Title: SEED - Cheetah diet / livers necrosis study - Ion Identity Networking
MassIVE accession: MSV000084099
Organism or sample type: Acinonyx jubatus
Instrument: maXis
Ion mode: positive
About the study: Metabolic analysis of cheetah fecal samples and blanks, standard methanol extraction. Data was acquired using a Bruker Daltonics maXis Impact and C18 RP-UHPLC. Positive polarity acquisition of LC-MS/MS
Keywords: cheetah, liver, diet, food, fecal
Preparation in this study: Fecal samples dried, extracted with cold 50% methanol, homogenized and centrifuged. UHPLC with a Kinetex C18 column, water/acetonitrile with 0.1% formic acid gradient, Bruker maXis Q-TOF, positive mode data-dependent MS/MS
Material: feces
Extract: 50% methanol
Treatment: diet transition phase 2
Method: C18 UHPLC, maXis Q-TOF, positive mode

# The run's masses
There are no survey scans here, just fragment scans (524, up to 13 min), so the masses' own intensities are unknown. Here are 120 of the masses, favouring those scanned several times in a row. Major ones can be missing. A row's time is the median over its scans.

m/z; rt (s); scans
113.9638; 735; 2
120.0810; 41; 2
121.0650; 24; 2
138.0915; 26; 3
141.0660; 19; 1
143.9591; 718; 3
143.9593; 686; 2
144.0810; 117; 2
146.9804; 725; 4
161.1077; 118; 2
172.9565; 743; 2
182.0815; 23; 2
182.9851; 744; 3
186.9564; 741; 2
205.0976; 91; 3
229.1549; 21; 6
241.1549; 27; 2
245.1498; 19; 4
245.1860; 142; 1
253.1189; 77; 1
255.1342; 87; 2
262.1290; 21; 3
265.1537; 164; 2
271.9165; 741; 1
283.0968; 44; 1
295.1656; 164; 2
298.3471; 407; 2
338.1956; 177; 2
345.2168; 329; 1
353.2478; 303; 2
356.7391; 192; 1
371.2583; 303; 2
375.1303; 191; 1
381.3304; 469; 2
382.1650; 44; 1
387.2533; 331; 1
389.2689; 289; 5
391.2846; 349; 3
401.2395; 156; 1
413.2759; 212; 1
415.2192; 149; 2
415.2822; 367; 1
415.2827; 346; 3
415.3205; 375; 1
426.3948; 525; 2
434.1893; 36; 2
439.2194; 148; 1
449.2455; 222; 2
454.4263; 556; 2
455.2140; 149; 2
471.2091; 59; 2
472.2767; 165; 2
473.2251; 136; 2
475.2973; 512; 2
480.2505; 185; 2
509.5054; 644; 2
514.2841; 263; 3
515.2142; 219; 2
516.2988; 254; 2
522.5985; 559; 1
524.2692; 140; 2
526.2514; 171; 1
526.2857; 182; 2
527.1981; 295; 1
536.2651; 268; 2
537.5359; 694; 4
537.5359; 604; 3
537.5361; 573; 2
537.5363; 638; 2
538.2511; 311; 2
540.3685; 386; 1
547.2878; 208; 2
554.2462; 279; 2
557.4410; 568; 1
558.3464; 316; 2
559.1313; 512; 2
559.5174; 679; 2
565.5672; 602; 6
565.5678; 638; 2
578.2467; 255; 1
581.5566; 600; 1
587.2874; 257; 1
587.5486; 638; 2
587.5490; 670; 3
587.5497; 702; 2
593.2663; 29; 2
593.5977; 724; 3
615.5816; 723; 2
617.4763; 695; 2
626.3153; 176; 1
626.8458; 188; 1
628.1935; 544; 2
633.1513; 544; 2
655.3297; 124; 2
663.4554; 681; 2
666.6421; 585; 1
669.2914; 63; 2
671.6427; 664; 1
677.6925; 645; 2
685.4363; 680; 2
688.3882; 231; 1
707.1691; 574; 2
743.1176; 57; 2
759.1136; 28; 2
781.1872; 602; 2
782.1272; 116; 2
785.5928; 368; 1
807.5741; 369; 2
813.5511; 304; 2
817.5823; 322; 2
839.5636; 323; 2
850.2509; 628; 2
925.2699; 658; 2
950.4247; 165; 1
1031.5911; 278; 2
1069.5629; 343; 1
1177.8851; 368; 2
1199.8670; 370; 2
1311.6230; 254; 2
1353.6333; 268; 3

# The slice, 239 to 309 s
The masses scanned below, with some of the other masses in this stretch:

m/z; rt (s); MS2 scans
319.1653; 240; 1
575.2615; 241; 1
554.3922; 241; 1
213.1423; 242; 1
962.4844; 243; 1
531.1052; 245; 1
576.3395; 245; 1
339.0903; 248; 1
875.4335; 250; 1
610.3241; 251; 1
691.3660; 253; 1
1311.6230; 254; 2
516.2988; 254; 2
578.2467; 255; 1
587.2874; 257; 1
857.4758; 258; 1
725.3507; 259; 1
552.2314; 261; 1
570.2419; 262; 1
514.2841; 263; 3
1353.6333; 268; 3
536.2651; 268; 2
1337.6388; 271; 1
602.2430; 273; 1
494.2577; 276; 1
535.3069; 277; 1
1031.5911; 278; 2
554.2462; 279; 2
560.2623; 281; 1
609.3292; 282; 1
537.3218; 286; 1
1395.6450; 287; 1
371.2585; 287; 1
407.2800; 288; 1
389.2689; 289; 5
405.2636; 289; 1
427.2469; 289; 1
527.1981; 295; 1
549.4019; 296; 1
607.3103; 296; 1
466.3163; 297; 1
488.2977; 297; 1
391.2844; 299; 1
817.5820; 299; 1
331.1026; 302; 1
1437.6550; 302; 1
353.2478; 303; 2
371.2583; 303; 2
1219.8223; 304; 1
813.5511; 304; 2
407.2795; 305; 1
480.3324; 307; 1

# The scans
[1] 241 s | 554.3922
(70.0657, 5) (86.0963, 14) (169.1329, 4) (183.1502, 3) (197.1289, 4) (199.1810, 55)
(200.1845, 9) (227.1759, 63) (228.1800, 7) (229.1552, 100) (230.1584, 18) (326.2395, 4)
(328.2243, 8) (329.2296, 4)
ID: Ion C28H52N5O6+, likely [M+H]+ of C28H51N5O6; structure open. Likely class: Polypeptides.
Annotated peaks:
- 70.0657 C4H8N+
- 86.0963 C5H12N+
- 169.1329 C9H17N2O+
- 199.1810 C11H23N2O+
- 227.1759 C12H23N2O2+
- 229.1552 C11H21N2O3+
- 328.2243 C16H30N3O4+

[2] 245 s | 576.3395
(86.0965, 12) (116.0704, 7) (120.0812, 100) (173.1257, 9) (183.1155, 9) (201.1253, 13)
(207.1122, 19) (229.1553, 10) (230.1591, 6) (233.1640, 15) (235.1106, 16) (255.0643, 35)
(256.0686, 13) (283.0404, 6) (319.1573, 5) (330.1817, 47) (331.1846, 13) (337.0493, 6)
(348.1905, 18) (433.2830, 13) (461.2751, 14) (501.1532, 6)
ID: Ion C29H46N5O7+, likely [M+H]+ of C29H45N5O7; structure open. Likely class: Polypeptides.
Annotated peaks:
- 86.0965 C5H12N+
- 116.0704 C5H10NO2+
- 120.0812 C8H10N+
- 201.1253 C12H15N3+•
- 207.1122 C11H15N2O2+
- 229.1553 C11H21N2O3+
- 233.1640 C12H19N5+•
- 235.1106 C15H13N3+•
- 255.0643 C13H9N3O3+•
- 330.1817 C18H24N3O3+
- 461.2751 C24H37N4O5+ loss of C5H9NO2
Chance of each structure for C29H45N5O7 [M+H]+:
- CCC(C)C(NC(=O)C(CC(C)C)NC(=O)C(CO)NC(=O)C(N)Cc1ccccc1)C(=O)N1CCCC1C(=O)O (in silico) 0.06
- CCC(C)C(NC(=O)C(N)Cc1ccccc1)C(=O)NC(CO)C(=O)NC(C(=O)N1CCCC1C(=O)O)C(C)CC (in silico) 0.04
- none of these 0.90

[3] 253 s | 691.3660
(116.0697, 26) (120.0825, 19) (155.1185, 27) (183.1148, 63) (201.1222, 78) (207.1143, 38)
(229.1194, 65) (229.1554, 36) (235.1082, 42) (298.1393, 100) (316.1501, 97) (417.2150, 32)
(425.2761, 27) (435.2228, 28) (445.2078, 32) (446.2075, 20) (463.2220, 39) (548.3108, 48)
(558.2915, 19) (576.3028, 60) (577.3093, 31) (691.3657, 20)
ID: Ion C33H51N6O10+, likely [M+H]+ of C33H50N6O10; structure open. Likely class: Polypeptides.
Annotated peaks:
- 155.1185 C8H15N2O+
- 229.1554 C11H21N2O3+
- 235.1082 C12H15N2O3+
- 298.1393 C13H20N3O5+
- 316.1501 C13H22N3O6+
- 435.2228 C20H35O10+
- 463.2220 C24H33NO8+•
- 558.2915 C28H40N5O7+ loss of C5H11NO3
- 576.3028 C28H42N5O8+ loss of C5H9NO2
- 691.3657 C33H51N6O10+ (precursor)
Chance of each structure for C33H50N6O10 [M+H]+:
- CCC(C)C(NC(=O)C(Cc1ccccc1)NC(=O)C(CO)NC(=O)C(CC(C)C)NC(=O)C(N)CC(=O)O)C(=O)N1CCCC1C(=O)O (in silico) 0.07
- CCC(C)C(NC(=O)C(N)CC(=O)O)C(=O)NC(CO)C(=O)NC(Cc1ccccc1)C(=O)NC(C(=O)N1CCCC1C(=O)O)C(C)CC (in silico) 0.04
- none of these 0.89

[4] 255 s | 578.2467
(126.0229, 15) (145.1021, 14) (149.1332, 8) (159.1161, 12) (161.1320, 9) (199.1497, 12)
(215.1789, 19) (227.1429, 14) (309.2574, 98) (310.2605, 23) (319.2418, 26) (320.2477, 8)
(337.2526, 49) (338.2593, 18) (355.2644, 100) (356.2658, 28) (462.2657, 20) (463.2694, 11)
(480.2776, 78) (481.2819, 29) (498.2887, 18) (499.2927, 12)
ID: Ion C26H44NO9S2+, likely [M+H]+ of C26H43NO9S2; structure open. Likely class: Steroids and steroid derivatives.
Annotated peaks:
- 126.0229 C2H8NO3S+
- 145.1021 C11H13+
- 149.1332 C11H17+
- 159.1161 C12H15+
- 161.1320 C12H17+
- 215.1789 C16H23+
- 227.1429 C16H19O+
- 309.2574 C23H33+
- 319.2418 C24H31+
- 337.2526 C24H33O+
- 355.2644 C24H35O2+
- 463.2694 C26H39O7+
- 480.2776 C26H42NO5S+ loss of H2O4S
- 498.2887 C26H44NO6S+ loss of SO3
Chance of each structure for C26H43NO9S2 [M+H]+:
- CC(CCC(=O)NCCS(=O)(=O)O)C1CCC2C3CCC4CC(OS(=O)(=O)O)CCC4(C)C3CC(=O)C12C (in silico) 0.15
- none of these 0.85

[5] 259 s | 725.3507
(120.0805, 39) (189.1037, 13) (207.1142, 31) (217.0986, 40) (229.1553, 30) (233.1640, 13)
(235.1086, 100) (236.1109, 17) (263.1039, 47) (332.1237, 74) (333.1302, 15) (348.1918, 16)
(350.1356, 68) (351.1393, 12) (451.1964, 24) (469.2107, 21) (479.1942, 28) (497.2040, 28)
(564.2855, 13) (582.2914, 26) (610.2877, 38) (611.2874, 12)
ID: Ion C36H49N6O10+, likely [M+H]+ of C36H48N6O10; structure open.
Annotated peaks:
- 120.0805 C8H10N+
- 229.1553 C11H21N2O3+
- 233.1640 C12H19N5+•
- 235.1086 C12H15N2O3+
- 332.1237 C16H18N3O5+
- 348.1918 C18H26N3O4+
- 350.1356 C16H20N3O6+
- 451.1964 C23H31O9+
- 497.2040 C25H29N4O7+
- 564.2855 C35H38N3O4+
- 582.2914 C30H40N5O7+ loss of C6H9NO3
- 610.2877 C31H40N5O8+ loss of C5H9NO2

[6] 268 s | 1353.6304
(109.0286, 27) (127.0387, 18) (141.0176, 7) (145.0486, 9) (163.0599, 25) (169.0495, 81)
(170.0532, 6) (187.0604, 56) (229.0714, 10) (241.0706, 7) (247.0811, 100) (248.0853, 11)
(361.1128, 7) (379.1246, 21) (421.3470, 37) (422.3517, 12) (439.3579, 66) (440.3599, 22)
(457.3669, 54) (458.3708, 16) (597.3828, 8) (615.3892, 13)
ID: Ion C63H101O31+, likely [M+H]+ of C63H100O31; structure open. Likely class: Organooxygen compounds.
Annotated peaks:
- 109.0286 C6H5O2+
- 127.0387 C6H7O3+
- 141.0176 C6H5O4+
- 163.0599 C6H11O5+
- 169.0495 C8H9O4+
- 187.0604 C8H11O5+
- 229.0714 C10H13O6+
- 241.0706 C11H13O6+
- 247.0811 C10H15O7+
- 361.1128 C15H21O10+
- 379.1246 C15H23O11+
- 421.3470 C30H45O+
- 439.3579 C30H47O2+
- 457.3669 C30H49O3+
Chance of each structure for C63H100O31 [M+H]+:
- CC(=O)OCC1OC(OC2C(O)COC(OC3C(O)C(C)(C)CC4C5=CCC6C7(C)CCC(OC8OC(C(=O)O)C(O)C(O)C8OC8OC(CO)C(O)C(O)C8OC8OC(CO)C(O)C(O)C8O)C(C)(CO)C7CCC6(C)C5(C)CCC43C)C2O)C(O)C(O)C1OC(C)=O (in silico) 0.07
- CC(=O)OCC1OC(OC2C(O)COC(OC3C(O)C(C)(C)CC4C5=CCC6C7(C)CCC(OC8OC(C(=O)O)C(O)C(O)C8OC8OC(CO)C(O)C(O)C8OC8OC(CO)C(O)C(O)C8O)C(C)(CO)C7CCC6(C)C5(C)CCC43C)C2O)C(O)C(OC(C)=O)C1O (in silico) 0.05
- none of these 0.88

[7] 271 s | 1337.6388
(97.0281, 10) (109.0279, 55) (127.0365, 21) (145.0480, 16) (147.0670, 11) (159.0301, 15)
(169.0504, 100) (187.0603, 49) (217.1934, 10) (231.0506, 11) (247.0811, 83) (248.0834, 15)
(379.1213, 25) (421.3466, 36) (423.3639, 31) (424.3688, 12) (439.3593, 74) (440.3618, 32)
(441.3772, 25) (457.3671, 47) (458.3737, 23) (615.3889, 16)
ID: The ion is C63H101O30+.
Annotated peaks:
- 97.0281 C5H5O2+
- 109.0279 C6H5O2+
- 169.0504 C8H9O4+
- 187.0603 C8H11O5+
- 231.0506 C9H11O7+
- 247.0811 C10H15O7+
- 421.3466 C30H45O+
- 423.3639 C30H47O+
- 457.3671 C30H49O3+

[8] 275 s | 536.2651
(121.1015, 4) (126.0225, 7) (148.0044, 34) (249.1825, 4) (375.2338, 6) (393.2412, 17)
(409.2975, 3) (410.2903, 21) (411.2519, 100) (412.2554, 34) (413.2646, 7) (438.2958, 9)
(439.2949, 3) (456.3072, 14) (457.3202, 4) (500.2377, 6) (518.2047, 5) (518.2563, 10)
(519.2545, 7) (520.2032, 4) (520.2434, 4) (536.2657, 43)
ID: Likely CC(CCC(=O)NCCS(=O)(=O)O)C1CCC2C3C(O)CC4CC(=O)CCC4(C)C3CC(O)C12C or a close isomer (C26H43NO7S, [M+Na]+). Likely class: Steroids and steroid derivatives.
Annotated peaks:
- 121.1015 C9H13+
- 126.0225 C2H8NO3S+
- 148.0044 C2H7NNaO3S+
- 375.2338 C21H36NaO2S+ loss of C5H7NO5
- 410.2903 C23H40NO5+ loss of C3H3NaO2S
- 411.2519 C24H36NaO4+ loss of C2H7NO3S
- 518.2563 C26H41NNaO6S+ loss of H2O
- 536.2657 C26H43NNaO7S+ (precursor)

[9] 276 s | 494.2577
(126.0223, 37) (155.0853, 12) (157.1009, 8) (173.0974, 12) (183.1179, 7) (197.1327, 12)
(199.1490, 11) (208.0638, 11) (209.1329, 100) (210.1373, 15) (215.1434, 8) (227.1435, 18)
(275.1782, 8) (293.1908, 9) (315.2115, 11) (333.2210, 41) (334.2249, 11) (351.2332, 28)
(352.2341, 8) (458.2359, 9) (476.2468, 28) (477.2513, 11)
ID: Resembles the [M+H-H2O]+ spectrum of taurohyocholic acid (CC(CCC(=O)NCCS(=O)(=O)O)C1CCC2C3C(O)C(O)C4CC(O)CCC4(C)C3CCC12C, m/z 498.2884); the precursor differs by -H4. Ion formula C26H40NO6S+. The formula is firmer than the structure.
Annotated peaks:
- 126.0223 C2H8NO3S+
- 155.0853 C12H11+
- 157.1009 C12H13+
- 183.1179 C14H15+
- 197.1327 C15H17+
- 199.1490 C15H19+
- 208.0638 C7H14NO4S+
- 209.1329 C16H17+
- 227.1435 C16H19O+
- 315.2115 C24H27+
- 333.2210 C24H29O+
- 351.2332 C24H31O2+
- 458.2359 C26H36NO4S+ loss of 2 H2O
- 476.2468 C26H38NO5S+ loss of H2O

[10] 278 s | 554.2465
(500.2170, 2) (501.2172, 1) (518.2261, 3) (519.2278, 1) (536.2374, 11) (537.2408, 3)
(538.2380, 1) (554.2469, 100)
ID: Neutral losses: H2O to 536.2374, 2 H2O to 518.2261. Formula: undetermined. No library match.

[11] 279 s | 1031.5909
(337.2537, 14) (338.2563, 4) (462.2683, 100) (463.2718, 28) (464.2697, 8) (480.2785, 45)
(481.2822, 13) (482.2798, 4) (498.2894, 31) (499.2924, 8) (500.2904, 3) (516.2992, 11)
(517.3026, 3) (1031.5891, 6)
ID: The ion is C52H91N2O14S2+. Likely class: Steroids and steroid derivatives.
Annotated peaks:
- 337.2537 C24H33O+
- 462.2683 C26H40NO4S+
- 480.2785 C26H42NO5S+
- 482.2798 C22H44NO8S+
- 498.2894 C26H44NO6S+
- 516.2992 C26H46NO7S+
- 1031.5891 C52H91N2O14S2+ (precursor)

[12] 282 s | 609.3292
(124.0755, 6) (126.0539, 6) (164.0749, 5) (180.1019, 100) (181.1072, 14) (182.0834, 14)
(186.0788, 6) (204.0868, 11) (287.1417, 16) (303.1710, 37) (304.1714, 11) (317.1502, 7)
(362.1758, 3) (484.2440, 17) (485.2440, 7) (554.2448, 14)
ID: Ion C33H45N4O7+, likely [M+H]+ of C33H44N4O7; structure open. Likely class: Tetrapyrroles and derivatives.
Annotated peaks:
- 124.0755 C7H10NO+
- 180.1019 C10H14NO2+
- 182.0834 C12H10N2+•
- 204.0868 C8H14NO5+
- 287.1417 C19H17N3+•
- 303.1710 C17H23N2O3+
- 317.1502 C17H21N2O4+
- 484.2440 C26H34N3O6+ loss of C7H11NO
- 485.2440 C30H33N2O4+

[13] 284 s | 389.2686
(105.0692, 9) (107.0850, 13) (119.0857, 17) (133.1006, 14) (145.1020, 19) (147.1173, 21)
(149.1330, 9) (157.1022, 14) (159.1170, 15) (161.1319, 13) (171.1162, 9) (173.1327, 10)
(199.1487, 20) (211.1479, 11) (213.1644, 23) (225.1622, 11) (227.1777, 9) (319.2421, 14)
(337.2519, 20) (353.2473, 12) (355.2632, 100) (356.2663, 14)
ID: The ion is C24H37O4+. Likely class: Steroids and steroid derivatives.
Annotated peaks:
- 105.0692 C8H9+
- 107.0850 C8H11+
- 119.0857 C9H11+
- 133.1006 C10H13+
- 145.1020 C11H13+
- 147.1173 C11H15+
- 149.1330 C11H17+
- 157.1022 C12H13+
- 159.1170 C12H15+
- 161.1319 C12H17+
- 171.1162 C13H15+
- 173.1327 C13H17+
- 199.1487 C15H19+ loss of C9H18O4
- 211.1479 C16H19+ loss of C8H18O4
- 213.1644 C16H21+ loss of C8H16O4
- 353.2473 C24H33O2+ loss of 2 H2O

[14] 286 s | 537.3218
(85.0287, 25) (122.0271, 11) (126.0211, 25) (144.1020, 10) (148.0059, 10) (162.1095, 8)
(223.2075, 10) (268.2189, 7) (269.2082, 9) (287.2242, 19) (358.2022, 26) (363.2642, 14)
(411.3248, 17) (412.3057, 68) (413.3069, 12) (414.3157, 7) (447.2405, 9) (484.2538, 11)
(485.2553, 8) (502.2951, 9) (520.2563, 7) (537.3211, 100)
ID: Ion C25H49N2O8S+, likely [M+H]+ of C25H48N2O8S; structure open. Likely class: Fatty Acyls.
Annotated peaks:
- 85.0287 C4H5O2+
- 122.0271 C3H8NO2S+
- 144.1020 C7H14NO2+
- 148.0059 C4H6NO3S+
- 287.2242 C19H29NO+•
- 412.3057 C23H42NO5+ loss of C2H7NO3S
- 447.2405 C22H39O7S+ loss of C3H10N2O
- 537.3211 C25H49N2O8S+ (precursor)
Chance of each structure for C25H48N2O8S [M+H]+:
- C[N+](C)(C)CC(CC(=O)[O-])OC(=O)CCCCCCCCCCCCCCC(=O)NCCS(=O)(=O)O (in silico) 0.22
- none of these 0.78

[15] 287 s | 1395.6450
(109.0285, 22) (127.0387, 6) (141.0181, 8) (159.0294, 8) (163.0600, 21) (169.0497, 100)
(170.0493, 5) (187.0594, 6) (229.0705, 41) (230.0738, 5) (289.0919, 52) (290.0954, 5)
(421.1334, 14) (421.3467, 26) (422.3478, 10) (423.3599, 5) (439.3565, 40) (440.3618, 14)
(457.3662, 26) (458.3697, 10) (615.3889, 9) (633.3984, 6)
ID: By mass alone: 169.0497 C8H9O4+, 159.0294 C6H7O5+, 127.0387 C6H7O3+, 109.0285 C6H5O2+. Formula: undetermined. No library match.

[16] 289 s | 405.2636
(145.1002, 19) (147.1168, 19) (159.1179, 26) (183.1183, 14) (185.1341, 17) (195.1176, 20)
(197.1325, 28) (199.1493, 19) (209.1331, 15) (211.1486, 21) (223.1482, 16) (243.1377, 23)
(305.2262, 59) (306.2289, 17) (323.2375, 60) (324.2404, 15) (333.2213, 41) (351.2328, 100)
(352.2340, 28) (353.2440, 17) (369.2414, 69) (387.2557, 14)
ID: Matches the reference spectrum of 3a-7,12-diketo-cholanic-acid. Formula C24H36O5, ion [M+H]+, structure CC(CCC(=O)O)C1CCC2C3C(=O)CC4CC(O)CCC4(C)C3CC(=O)C12C. (Lipids and lipid-like molecules > Steroids and steroid derivatives).
Annotated peaks:
- 147.1168 C11H15+
- 159.1179 C12H15+
- 195.1176 C15H15+
- 197.1325 C15H17+
- 199.1493 C15H19+
- 209.1331 C16H17+
- 211.1486 C16H19+ loss of C8H18O5
- 243.1377 C16H19O2+ loss of C8H18O3
- 305.2262 C23H29+
- 323.2375 C23H31O+
- 333.2213 C24H29O+
- 351.2328 C24H31O2+ loss of 3 H2O

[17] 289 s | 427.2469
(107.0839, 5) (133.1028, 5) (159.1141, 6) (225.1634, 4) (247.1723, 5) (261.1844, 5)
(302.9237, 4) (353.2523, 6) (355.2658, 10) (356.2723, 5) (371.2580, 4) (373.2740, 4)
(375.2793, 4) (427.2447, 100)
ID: Comes out with scan 16, and the two masses fit one molecule, C24H36O5, as [M+H]+ there and [M+Na]+ here. The ion is then C24H36NaO5+.

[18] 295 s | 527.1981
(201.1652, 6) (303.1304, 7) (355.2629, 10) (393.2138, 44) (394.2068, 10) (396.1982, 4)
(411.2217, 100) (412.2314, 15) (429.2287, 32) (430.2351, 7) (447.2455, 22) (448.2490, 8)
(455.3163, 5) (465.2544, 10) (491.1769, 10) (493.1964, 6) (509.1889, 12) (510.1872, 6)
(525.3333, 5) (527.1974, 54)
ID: Neutral losses: H2O to 509.1889, 2 H2O to 491.1769. Tentative formulas, best first: C25H36ClN2O6S+, score 0.09. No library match.

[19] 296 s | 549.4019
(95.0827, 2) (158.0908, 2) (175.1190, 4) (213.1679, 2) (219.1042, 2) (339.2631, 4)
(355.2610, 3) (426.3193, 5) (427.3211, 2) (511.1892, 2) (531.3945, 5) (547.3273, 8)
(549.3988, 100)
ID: The ion is C30H53N4O5+. A better scan would help confirm this.

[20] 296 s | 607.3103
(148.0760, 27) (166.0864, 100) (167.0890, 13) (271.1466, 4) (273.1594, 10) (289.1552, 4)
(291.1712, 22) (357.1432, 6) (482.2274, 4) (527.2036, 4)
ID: Ion C33H43N4O7+, likely [M+H]+ of C33H42N4O7; structure open. Likely class: Tetrapyrroles and derivatives.
Annotated peaks:
- 148.0760 C9H10NO+
- 166.0864 C9H12NO2+
- 273.1594 C16H21N2O2+
- 289.1552 C16H21N2O3+
- 291.1712 C16H23N2O3+

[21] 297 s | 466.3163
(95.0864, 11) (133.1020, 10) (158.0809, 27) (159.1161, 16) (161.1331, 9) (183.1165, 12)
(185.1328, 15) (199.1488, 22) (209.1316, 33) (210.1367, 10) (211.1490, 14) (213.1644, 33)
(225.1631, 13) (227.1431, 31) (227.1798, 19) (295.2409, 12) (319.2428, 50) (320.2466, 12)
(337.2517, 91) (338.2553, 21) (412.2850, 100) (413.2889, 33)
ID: Neutral formula C26H43NO6 ([M+H]+); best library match glycocholic acid, SMILES C1(O)CCC2(C)C(C1)CC(O)C1C2CC(O)C2(C)C(C(C)CCC(=O)NCC(=O)O)CCC12. Class: Steroids and steroid derivatives.
Annotated peaks:
- 95.0864 C7H11+
- 133.1020 C10H13+
- 158.0809 C7H12NO3+ from *C(C)CCC(=O)NCC(=O)O
- 159.1161 C12H15+
- 161.1331 C12H17+
- 183.1165 C14H15+
- 185.1328 C14H17+
- 199.1488 C15H19+
- 211.1490 C16H19+
- 213.1644 C16H21+
- 225.1631 C17H21+
- 227.1431 C16H19O+
- 227.1798 C17H23+
- 319.2428 C24H31+
- 412.2850 C26H38NO3+ loss of 3 H2O

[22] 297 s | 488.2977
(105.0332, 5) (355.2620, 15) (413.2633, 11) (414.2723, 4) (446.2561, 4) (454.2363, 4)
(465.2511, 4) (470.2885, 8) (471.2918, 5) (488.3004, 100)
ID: Elutes with scan 21, and together they fit one molecule, C26H43NO6, as [M+H]+ there and [M+Na]+ here. That would make the ion C26H43NNaO6+.

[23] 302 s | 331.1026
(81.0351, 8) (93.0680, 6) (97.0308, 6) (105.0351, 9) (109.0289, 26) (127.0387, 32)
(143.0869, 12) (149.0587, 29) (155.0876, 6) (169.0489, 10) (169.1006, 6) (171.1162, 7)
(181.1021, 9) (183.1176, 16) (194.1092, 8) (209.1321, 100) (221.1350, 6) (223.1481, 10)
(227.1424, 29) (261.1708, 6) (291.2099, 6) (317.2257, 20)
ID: Tentative composition C14H19O9+. A better scan would help confirm this. Much of the strong signal is not assigned to this ion.

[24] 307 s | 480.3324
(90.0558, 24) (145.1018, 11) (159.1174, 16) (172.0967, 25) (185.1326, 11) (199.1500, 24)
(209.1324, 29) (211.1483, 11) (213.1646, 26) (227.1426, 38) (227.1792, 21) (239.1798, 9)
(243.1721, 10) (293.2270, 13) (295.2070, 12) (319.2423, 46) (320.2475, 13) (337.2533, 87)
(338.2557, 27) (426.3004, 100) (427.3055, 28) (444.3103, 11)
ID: C27H45NO6, seen as [M+H]+. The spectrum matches Ala-CA, CC(NC(=O)CCC(C)C1CCC2C3C(O)CC4CC(O)CCC4(C)C3CC(O)C12C)C(=O)O (MSI level 2).
Annotated peaks:
- 90.0558 C3H8NO2+
- 145.1018 C11H13+
- 159.1174 C12H15+
- 172.0967 C8H14NO3+ from *C(C)CCC(=O)NC(C)C(=O)O
- 185.1326 C14H17+
- 209.1324 C16H17+
- 211.1483 C16H19+
- 213.1646 C16H21+
- 227.1426 C16H19O+
- 227.1792 C17H23+
- 239.1798 C18H23+
- 319.2423 C24H31+
- 337.2533 C24H33O+
- 426.3004 C27H40NO3+ loss of 3 H2O
- 444.3103 C27H42NO4+ loss of 2 H2O

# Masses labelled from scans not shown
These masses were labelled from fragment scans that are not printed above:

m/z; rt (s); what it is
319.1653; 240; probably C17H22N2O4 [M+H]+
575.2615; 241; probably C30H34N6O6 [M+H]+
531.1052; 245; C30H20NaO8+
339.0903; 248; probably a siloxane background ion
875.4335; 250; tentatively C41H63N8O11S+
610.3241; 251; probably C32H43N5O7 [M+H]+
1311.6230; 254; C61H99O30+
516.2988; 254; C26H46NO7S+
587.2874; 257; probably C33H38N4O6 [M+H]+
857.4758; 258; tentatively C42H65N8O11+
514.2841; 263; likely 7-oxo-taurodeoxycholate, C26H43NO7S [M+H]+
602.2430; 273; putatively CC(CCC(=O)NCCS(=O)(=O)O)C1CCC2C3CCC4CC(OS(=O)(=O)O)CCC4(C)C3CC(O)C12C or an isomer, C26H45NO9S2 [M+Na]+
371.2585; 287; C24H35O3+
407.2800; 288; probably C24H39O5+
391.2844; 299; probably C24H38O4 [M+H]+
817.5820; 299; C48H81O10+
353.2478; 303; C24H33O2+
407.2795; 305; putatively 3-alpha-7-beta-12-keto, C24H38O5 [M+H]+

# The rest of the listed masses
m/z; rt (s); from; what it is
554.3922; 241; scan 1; probably C28H51N5O6 [M+H]+
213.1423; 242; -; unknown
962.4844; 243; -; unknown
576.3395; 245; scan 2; probably C29H45N5O7 [M+H]+
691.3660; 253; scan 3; probably C33H50N6O10 [M+H]+
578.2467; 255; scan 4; probably C26H43NO9S2 [M+H]+
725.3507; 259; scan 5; probably C36H48N6O10 [M+H]+
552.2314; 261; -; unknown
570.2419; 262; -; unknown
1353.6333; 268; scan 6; probably C63H100O31 [M+H]+
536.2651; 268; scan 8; likely CC(CCC(=O)NCCS(=O)(=O)O)C1CCC2C3C(O)CC4CC(=O)CCC4(C)C3CC(O)C12C or an isomer, C26H43NO7S [M+Na]+
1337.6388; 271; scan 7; C63H101O30+
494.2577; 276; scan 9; C26H40NO6S+
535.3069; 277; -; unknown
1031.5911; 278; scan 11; C52H91N2O14S2+
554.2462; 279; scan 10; unknown
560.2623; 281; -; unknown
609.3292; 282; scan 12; probably C33H44N4O7 [M+H]+
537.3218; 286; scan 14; probably C25H48N2O8S [M+H]+
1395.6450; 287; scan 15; unknown
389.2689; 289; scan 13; C24H37O4+
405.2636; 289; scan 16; putatively 3a-7,12-diketo-cholanic-acid, C24H36O5 [M+H]+
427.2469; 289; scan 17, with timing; probably [M+Na]+ of the molecule that gives 405.2636 (putatively 3a-7,12-diketo-cholanic-acid)
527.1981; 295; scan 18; unknown
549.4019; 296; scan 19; probably C30H53N4O5+
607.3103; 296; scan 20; probably C33H42N4O7 [M+H]+
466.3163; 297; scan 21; putatively glycocholic acid, C26H43NO6 [M+H]+
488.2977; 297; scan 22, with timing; probably [M+Na]+ of the molecule that gives 466.3163 (putatively glycocholic acid)
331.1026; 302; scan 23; tentatively C14H19O9+ (the spectrum may be mixed)
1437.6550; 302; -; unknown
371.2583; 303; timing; probably [M+H-2H2O]+ of the molecule that gives 407.2795 (putatively 3-alpha-7-beta-12-keto)
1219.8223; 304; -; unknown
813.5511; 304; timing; probably [2M+H]+ of the molecule that gives 407.2795 (putatively 3-alpha-7-beta-12-keto)
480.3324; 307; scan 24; putatively Ala-CA, C27H45NO6 [M+H]+

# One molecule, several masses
- At 289 s, 2 masses probably come from one molecule, putatively 3a-7,12-diketo-cholanic-acid (C24H36O5): 405.2636 [M+H]+ and 427.2469 [M+Na]+.
- At 297 s, 2 masses probably come from one molecule, putatively glycocholic acid (C26H43NO6): 466.3163 [M+H]+ and 488.2977 [M+Na]+.
- At 305 s, 3 masses probably come from one molecule, putatively 3-alpha-7-beta-12-keto (C24H38O5): 407.2795 [M+H]+, 371.2583 [M+H-2H2O]+ and 813.5511 [2M+H]+.